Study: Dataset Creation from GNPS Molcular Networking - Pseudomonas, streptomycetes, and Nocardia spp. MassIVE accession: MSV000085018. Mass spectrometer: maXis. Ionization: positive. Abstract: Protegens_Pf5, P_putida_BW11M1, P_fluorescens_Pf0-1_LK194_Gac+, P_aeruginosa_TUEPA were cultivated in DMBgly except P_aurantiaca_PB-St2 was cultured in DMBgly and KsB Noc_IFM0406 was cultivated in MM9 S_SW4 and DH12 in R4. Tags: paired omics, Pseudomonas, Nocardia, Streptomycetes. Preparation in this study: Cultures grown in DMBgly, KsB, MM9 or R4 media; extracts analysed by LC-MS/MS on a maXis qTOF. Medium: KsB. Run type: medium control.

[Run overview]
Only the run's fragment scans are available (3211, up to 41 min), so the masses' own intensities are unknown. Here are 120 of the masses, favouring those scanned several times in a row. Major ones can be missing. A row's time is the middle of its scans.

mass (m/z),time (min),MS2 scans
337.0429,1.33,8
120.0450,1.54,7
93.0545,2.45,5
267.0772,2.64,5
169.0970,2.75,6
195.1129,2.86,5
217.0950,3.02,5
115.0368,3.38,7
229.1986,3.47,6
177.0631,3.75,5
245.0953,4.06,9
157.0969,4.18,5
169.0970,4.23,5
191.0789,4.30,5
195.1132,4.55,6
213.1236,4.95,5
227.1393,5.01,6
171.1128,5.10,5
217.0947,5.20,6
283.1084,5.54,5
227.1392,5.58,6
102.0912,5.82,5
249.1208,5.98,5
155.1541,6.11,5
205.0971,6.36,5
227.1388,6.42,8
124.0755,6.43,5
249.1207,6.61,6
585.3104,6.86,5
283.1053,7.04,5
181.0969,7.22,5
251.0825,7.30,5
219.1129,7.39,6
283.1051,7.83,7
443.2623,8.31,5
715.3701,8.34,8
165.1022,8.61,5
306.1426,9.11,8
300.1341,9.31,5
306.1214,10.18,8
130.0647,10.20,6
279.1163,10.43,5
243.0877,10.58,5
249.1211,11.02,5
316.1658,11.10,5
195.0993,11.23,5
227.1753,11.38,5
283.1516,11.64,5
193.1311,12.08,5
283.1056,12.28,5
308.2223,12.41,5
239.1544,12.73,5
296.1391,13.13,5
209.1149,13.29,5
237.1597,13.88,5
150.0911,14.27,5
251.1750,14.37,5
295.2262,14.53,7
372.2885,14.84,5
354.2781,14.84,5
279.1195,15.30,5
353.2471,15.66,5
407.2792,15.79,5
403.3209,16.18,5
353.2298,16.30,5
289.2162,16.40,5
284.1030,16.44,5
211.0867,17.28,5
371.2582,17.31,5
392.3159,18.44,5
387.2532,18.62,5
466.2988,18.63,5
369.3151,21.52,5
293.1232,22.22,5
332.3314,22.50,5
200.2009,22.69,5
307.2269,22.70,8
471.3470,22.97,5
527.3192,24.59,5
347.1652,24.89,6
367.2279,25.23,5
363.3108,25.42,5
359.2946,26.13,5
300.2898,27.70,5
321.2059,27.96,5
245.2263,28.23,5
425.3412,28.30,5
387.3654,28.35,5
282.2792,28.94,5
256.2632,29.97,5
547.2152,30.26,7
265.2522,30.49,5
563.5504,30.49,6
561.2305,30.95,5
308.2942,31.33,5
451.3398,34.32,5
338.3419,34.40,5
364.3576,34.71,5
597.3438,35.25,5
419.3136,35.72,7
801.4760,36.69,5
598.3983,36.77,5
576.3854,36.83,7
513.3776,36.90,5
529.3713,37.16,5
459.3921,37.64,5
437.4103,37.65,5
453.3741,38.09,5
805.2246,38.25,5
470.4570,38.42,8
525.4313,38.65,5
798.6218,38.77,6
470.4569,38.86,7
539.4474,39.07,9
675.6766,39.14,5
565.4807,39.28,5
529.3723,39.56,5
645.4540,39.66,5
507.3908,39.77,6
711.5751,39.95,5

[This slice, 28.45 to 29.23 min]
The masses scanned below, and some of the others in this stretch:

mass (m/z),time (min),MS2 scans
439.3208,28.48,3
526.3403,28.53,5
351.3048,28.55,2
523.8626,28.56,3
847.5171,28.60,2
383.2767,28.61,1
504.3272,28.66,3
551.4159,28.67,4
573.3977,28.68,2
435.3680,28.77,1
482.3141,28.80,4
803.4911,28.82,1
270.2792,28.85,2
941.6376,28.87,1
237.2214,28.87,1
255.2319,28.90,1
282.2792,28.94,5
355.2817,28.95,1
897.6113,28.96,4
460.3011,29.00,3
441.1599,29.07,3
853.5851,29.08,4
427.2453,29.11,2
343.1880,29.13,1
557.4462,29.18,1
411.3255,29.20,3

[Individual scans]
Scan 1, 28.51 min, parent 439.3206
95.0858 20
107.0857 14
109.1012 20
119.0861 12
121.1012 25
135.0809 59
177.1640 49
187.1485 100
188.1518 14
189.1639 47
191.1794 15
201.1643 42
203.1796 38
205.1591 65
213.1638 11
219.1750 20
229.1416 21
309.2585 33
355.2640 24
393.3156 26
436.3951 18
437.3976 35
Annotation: Ion formula C29H43O3+; adduct and structure open. Confidence 0.97.
Peak formulas, by exact mass:
95.0858 C7H11+
107.0857 C8H11+
109.1012 C8H13+
119.0861 C9H11+
121.1012 C9H13+
135.0809 C9H11O+
177.1640 C13H21+
187.1485 C14H19+
189.1639 C14H21+
191.1794 C14H23+
201.1643 C15H21+
203.1796 C15H23+
205.1591 C14H21O+
213.1638 C16H21+
219.1750 C15H23O+
309.2585 C23H33+ (loss of C6H10O3)
355.2640 C24H35O2+ (loss of C5H8O)
393.3156 C28H41O+ (loss of CH2O2)

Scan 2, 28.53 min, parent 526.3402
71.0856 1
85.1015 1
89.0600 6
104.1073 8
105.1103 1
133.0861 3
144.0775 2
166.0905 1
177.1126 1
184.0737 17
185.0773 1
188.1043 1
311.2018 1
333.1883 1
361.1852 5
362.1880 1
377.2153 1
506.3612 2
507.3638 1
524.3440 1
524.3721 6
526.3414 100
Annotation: Fragments with one fitting formula: 133.0861 C6H13O3+, 104.1073 C5H14NO+, 89.0600 C4H9O2+, 71.0856 C5H11+. Commonly read as 133.0861 (polyethylene glycol unit), 104.1073 (choline), 89.0600 (polyethylene glycol unit), though other structures fit.

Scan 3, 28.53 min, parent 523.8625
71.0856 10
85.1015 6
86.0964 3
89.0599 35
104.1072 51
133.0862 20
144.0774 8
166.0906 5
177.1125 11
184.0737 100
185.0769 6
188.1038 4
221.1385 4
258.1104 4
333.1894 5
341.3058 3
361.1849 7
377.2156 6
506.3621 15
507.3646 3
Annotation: Fragments with one fitting formula: 133.0862 C6H13O3+, 104.1072 C5H14NO+, 89.0599 C4H9O2+, 85.1015 C6H13+, 71.0856 C5H11+. Commonly read as 133.0862 (polyethylene glycol unit), 104.1072 (choline), 89.0599 (polyethylene glycol unit), though other structures fit.

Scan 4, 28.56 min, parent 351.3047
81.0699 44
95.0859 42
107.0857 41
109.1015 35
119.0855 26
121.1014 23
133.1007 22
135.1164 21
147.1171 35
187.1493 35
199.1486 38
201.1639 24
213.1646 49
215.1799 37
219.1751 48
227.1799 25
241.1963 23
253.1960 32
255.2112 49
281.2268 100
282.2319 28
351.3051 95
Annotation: Ion formula C26H39+; adduct and structure open. Confidence 0.94. Class: Steroids and steroid derivatives.
Peak formulas, by exact mass:
81.0699 C6H9+
95.0859 C7H11+
107.0857 C8H11+
109.1015 C8H13+
119.0855 C9H11+
121.1014 C9H13+
133.1007 C10H13+
135.1164 C10H15+
147.1171 C11H15+
187.1493 C14H19+ (loss of C12H20)
199.1486 C15H19+ (loss of C11H20)
201.1639 C15H21+ (loss of C11H18)
213.1646 C16H21+ (loss of C10H18)
215.1799 C16H23+ (loss of C10H16)
227.1799 C17H23+ (loss of C9H16)
241.1963 C18H25+ (loss of C8H14)
253.1960 C19H25+ (loss of C7H14)
255.2112 C19H27+ (loss of C7H12)
281.2268 C21H29+ (loss of C5H10)
351.3051 C26H39+ (precursor)

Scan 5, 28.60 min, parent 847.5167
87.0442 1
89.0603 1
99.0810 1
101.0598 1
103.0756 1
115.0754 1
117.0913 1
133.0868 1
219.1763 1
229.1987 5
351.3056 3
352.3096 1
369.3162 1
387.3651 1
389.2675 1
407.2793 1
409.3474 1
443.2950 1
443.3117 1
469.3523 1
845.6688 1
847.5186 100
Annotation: Fragments with one fitting formula: 133.0868 C6H13O3+, 117.0913 C6H13O2+, 103.0756 C5H11O2+, 101.0598 C5H9O2+, 99.0810 C6H11O+, 89.0603 C4H9O2+, 87.0442 C4H7O2+. Commonly read as 133.0868 (polyethylene glycol unit), 89.0603 (polyethylene glycol unit), though other structures fit.

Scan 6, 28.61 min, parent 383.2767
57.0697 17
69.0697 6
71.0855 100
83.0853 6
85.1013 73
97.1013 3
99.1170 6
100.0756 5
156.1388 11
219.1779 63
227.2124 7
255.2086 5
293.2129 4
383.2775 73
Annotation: Fragments with one fitting formula: 156.1388 C9H18NO+, 99.1170 C7H15+, 85.1013 C6H13+, 83.0853 C6H11+, 71.0855 C5H11+, 69.0697 C5H9+, 57.0697 C4H9+.

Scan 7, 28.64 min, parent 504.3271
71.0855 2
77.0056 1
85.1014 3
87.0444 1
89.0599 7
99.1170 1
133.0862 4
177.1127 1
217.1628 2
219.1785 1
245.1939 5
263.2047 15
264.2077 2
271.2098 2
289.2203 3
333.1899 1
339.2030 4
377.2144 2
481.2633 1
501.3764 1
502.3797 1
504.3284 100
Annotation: Fragments with one fitting formula: 133.0862 C6H13O3+, 99.1170 C7H15+, 89.0599 C4H9O2+, 87.0444 C4H7O2+, 85.1014 C6H13+, 71.0855 C5H11+. Commonly read as 133.0862 (polyethylene glycol unit), 89.0599 (polyethylene glycol unit), though other structures fit.

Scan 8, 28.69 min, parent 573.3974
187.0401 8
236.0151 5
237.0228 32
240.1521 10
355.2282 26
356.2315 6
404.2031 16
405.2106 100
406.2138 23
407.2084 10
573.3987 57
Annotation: Best ion formula, uncertain: C30H62NaO4S2+. Confidence 0.63.
Peak formulas, by exact mass:
355.2282 C18H36NaO3S+
405.2106 C18H38NaO4S2+ (loss of C12H24)
573.3987 C30H62NaO4S2+ (precursor)

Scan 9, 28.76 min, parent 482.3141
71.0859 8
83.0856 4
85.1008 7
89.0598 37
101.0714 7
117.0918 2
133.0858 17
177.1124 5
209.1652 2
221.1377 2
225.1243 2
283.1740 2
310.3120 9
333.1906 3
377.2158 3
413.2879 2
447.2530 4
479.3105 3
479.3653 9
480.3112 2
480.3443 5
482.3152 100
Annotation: Fragments with one fitting formula: 117.0918 C6H13O2+, 101.0714 C4H9N2O+, 89.0598 C4H9O2+, 85.1008 C6H13+, 83.0856 C6H11+, 71.0859 C5H11+. Commonly read as 89.0598 (polyethylene glycol unit), though other structures fit.

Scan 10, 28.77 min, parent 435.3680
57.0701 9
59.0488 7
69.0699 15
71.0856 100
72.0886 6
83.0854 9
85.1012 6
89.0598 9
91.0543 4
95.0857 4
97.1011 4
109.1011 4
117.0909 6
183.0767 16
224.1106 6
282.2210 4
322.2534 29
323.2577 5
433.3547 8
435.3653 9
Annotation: Best ion formula, uncertain: C24H51O6+. This spectrum alone may not be enough to confirm it. Confidence 0.61.
Peak formulas, by exact mass:
57.0701 C4H9+
59.0488 C3H7O+
69.0699 C5H9+
71.0856 C5H11+
83.0854 C6H11+
85.1012 C6H13+
95.0857 C7H11+
109.1011 C8H13+
117.0909 C6H13O2+
435.3653 C24H51O6+ (precursor)
Candidates for C24H50O6 [M+H]+, with the chance of each:
25% CCCCCCCCCCCCCCOCCOCCOCCOCCOCCO
75% none of these

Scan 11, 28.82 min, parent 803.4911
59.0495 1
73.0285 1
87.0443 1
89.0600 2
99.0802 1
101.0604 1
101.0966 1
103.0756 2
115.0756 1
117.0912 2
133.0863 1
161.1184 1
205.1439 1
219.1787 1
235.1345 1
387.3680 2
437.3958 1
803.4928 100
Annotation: Fragments with one fitting formula: 133.0863 C6H13O3+, 117.0912 C6H13O2+, 115.0756 C6H11O2+, 103.0756 C5H11O2+, 101.0966 C6H13O+, 101.0604 C5H9O2+, 89.0600 C4H9O2+, 87.0443 C4H7O2+, 73.0285 C3H5O2+, 59.0495 C3H7O+. Commonly read as 133.0863 (polyethylene glycol unit), 89.0600 (polyethylene glycol unit), though other structures fit.

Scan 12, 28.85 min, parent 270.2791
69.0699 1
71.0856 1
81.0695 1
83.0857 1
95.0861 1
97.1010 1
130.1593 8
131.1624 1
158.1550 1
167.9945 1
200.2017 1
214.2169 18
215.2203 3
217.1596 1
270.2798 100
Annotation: Ion C17H36NO+, likely [M+H]+ of C17H35NO; structure open. Confidence 0.94.
Peak formulas, by exact mass:
69.0699 C5H9+
71.0856 C5H11+ (loss of C12H25NO)
83.0857 C6H11+ (loss of C11H25NO)
97.1010 C7H13+ (loss of C10H23NO)
130.1593 C8H20N+ (loss of C9H16O)
158.1550 C9H20NO+ (loss of C8H16)
200.2017 C12H26NO+ (loss of C5H10)
214.2169 C13H28NO+ (loss of C4H8)
270.2798 C17H36NO+ (precursor)

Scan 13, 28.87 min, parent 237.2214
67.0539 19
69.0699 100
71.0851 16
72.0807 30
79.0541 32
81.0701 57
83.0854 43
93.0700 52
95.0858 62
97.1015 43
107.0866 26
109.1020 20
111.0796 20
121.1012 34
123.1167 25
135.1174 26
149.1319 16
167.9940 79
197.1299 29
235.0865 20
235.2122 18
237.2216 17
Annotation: Ion formula C16H29O+; adduct and structure open. Confidence 1.00.
Peak formulas, by exact mass:
67.0539 C5H7+ (loss of C11H22O)
69.0699 C5H9+ (loss of C11H20O)
71.0851 C5H11+ (loss of C11H18O)
79.0541 C6H7+ (loss of C10H22O)
81.0701 C6H9+ (loss of C10H20O)
83.0854 C6H11+ (loss of C10H18O)
93.0700 C7H9+ (loss of C9H20O)
95.0858 C7H11+ (loss of C9H18O)
97.1015 C7H13+ (loss of C9H16O)
107.0866 C8H11+ (loss of C8H18O)
109.1020 C8H13+ (loss of C8H16O)
121.1012 C9H13+ (loss of C7H16O)
123.1167 C9H15+ (loss of C7H14O)
135.1174 C10H15+ (loss of C6H14O)
149.1319 C11H17+ (loss of C5H12O)
237.2216 C16H29O+ (precursor)

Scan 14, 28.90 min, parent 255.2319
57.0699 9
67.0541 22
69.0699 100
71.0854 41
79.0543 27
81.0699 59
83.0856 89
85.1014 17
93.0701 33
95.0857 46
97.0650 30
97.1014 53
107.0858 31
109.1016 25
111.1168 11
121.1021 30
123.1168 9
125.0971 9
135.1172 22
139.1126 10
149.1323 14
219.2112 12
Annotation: Ion formula C16H31O2+; adduct and structure open. Confidence 1.00. Class: Fatty Acyls.
Peak formulas, by exact mass:
57.0699 C4H9+ (loss of C12H22O2)
67.0541 C5H7+ (loss of C11H24O2)
69.0699 C5H9+ (loss of C11H22O2)
71.0854 C5H11+ (loss of C11H20O2)
79.0543 C6H7+
81.0699 C6H9+ (loss of C10H22O2)
83.0856 C6H11+ (loss of C10H20O2)
85.1014 C6H13+ (loss of C10H18O2)
93.0701 C7H9+
95.0857 C7H11+ (loss of C9H20O2)
97.0650 C6H9O+ (loss of C10H22O)
97.1014 C7H13+ (loss of C9H18O2)
107.0858 C8H11+
109.1016 C8H13+ (loss of C8H18O2)
111.1168 C8H15+ (loss of C8H16O2)
121.1021 C9H13+
123.1168 C9H15+ (loss of C7H16O2)
125.0971 C8H13O+ (loss of C8H18O)
135.1172 C10H15+
139.1126 C9H15O+ (loss of C7H16O)
219.2112 C16H27+ (loss of 2 H2O)

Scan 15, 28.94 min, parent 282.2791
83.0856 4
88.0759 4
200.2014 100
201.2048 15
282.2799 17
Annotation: Ion C18H36NO+, likely [M+H]+ of C18H35NO; structure open. Confidence 0.99.
Peak formulas, by exact mass:
88.0759 C4H10NO+ (loss of C14H26)
200.2014 C12H26NO+ (loss of C6H10)
282.2799 C18H36NO+ (precursor)
Candidates for C18H35NO [M+H]+, with the chance of each:
46% N-cyclohexyldodecanamide, CCCCCCCCCCCC(=O)NC1CCCCC1
54% none of these

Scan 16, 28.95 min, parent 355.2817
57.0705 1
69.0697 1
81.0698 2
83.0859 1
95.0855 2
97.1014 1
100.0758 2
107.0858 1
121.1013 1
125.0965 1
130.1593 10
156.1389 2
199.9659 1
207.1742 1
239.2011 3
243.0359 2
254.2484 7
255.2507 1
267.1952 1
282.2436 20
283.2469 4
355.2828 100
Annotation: Ion formula C19H40NaO4+; adduct and structure open. This ion alone may not settle the call.

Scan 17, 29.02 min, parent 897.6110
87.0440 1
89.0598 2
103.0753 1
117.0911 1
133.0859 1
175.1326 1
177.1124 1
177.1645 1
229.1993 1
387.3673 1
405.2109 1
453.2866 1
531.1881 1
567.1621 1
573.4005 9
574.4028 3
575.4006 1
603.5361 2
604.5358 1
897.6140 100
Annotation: Fragments with one fitting formula: 89.0598 C4H9O2+, 87.0440 C4H7O2+. Commonly read as 89.0598 (polyethylene glycol unit), though other structures fit.

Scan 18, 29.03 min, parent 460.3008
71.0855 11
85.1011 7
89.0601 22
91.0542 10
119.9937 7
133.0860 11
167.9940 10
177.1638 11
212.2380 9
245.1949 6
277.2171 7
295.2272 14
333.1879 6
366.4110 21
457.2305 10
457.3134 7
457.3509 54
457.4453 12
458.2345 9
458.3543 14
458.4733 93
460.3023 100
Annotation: Fragments with one fitting formula: 91.0542 C7H7+, 89.0601 C4H9O2+, 85.1011 C6H13+, 71.0855 C5H11+. Commonly read as 89.0601 (polyethylene glycol unit), though other structures fit.

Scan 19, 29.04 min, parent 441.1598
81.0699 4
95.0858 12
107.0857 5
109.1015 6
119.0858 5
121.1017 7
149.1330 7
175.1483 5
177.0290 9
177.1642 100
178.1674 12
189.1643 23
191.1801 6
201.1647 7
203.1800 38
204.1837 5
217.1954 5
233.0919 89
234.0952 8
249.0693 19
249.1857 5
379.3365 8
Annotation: Fragments with one fitting formula: 149.1330 C11H17+, 121.1017 C9H13+, 119.0858 C9H11+, 109.1015 C8H13+, 107.0857 C8H11+, 95.0858 C7H11+. Ranked ion formulas (unconfirmed): C22H25N4O4S+, score 0.09.

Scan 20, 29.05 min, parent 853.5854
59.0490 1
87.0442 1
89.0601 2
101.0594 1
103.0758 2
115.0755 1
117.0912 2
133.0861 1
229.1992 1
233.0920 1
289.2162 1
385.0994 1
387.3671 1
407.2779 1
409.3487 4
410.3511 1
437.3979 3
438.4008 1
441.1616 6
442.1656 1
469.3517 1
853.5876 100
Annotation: Fragments with one fitting formula: 133.0861 C6H13O3+, 117.0912 C6H13O2+, 115.0755 C6H11O2+, 103.0758 C5H11O2+, 89.0601 C4H9O2+, 87.0442 C4H7O2+, 59.0490 C3H7O+. Commonly read as 133.0861 (polyethylene glycol unit), 89.0601 (polyethylene glycol unit), though other structures fit.

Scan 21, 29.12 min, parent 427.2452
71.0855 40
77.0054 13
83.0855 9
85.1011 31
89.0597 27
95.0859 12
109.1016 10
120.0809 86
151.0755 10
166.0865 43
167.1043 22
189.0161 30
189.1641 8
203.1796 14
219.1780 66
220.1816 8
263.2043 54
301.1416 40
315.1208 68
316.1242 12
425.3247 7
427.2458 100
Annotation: Fragments with one fitting formula: 120.0809 C8H10N+, 109.1016 C8H13+, 95.0859 C7H11+, 89.0597 C4H9O2+, 85.1011 C6H13+, 83.0855 C6H11+, 71.0855 C5H11+. Commonly read as 120.0809 (phenylalanine immonium), 89.0597 (polyethylene glycol unit), though other structures fit. Ranked ion formulas (unconfirmed): C22H39N2O2S2+, score 0.22.

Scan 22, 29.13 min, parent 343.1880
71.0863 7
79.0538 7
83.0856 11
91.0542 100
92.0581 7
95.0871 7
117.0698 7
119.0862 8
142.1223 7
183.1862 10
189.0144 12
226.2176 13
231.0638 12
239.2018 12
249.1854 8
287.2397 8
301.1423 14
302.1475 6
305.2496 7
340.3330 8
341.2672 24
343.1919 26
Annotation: Best ion formula, uncertain: C19H28NaO4+. Confidence 0.87.
Peak formulas, by exact mass:
71.0863 C5H11+
79.0538 C6H7+
83.0856 C6H11+
91.0542 C7H7+
117.0698 C9H9+
119.0862 C9H11+
231.0638 C11H12NaO4+ (loss of C8H16)
239.2018 C15H27O2+ (loss of C4HNaO2)
249.1854 C16H25O2+ (loss of C3H3NaO2)
301.1423 C16H22NaO4+ (loss of C3H6)
343.1919 C19H28NaO4+ (precursor)

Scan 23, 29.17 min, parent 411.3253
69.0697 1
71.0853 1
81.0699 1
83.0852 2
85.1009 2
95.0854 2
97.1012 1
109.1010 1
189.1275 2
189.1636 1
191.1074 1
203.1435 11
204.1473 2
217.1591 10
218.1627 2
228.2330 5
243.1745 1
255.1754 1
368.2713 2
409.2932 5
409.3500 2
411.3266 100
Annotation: Fragments with one fitting formula: 109.1010 C8H13+, 97.1012 C7H13+, 95.0854 C7H11+, 85.1009 C6H13+, 83.0852 C6H11+, 81.0699 C6H9+, 71.0853 C5H11+, 69.0697 C5H9+.

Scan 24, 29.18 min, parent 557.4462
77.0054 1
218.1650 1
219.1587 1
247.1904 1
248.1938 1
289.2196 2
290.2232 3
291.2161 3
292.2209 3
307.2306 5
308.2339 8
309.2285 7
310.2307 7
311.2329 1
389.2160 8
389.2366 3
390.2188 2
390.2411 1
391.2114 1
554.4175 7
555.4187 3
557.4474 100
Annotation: No confident match or formula.

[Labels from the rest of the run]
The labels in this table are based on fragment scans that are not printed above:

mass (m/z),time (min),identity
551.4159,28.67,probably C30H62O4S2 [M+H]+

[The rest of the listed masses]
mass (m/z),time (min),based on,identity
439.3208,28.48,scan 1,C29H43O3+
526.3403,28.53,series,"likely a PEG-type polymer or detergent, one of a series with steps of C2H4O"
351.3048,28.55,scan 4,C26H39+
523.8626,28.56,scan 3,unknown
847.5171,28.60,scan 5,unknown
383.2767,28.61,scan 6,unknown
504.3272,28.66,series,"likely a PEG-type polymer or detergent, one of a series with steps of C2H4O"
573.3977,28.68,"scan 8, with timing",probably [M+Na]+ of the molecule that gives 551.4159 (C30H62O4S2)
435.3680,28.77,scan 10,tentatively C24H51O6+
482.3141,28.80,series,"likely a PEG-type polymer or detergent, one of a series with steps of C2H4O"
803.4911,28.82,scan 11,unknown
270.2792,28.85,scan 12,probably C17H35NO [M+H]+
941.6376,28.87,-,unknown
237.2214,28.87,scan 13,C16H29O+
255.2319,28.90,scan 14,C16H31O2+
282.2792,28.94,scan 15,probably C18H35NO [M+H]+
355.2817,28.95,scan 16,probably C19H40NaO4+
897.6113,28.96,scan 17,unknown
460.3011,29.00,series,"likely a PEG-type polymer or detergent, one of a series with steps of C2H4O"
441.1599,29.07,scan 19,unknown
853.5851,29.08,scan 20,unknown
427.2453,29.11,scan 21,unknown
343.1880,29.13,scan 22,tentatively C19H28NaO4+
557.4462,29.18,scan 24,unknown
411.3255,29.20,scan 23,unknown

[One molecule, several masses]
- At 28.67 min, 2 masses probably come from one molecule, C30H62O4S2: 551.4159 [M+H]+ and 573.3977 [M+Na]+.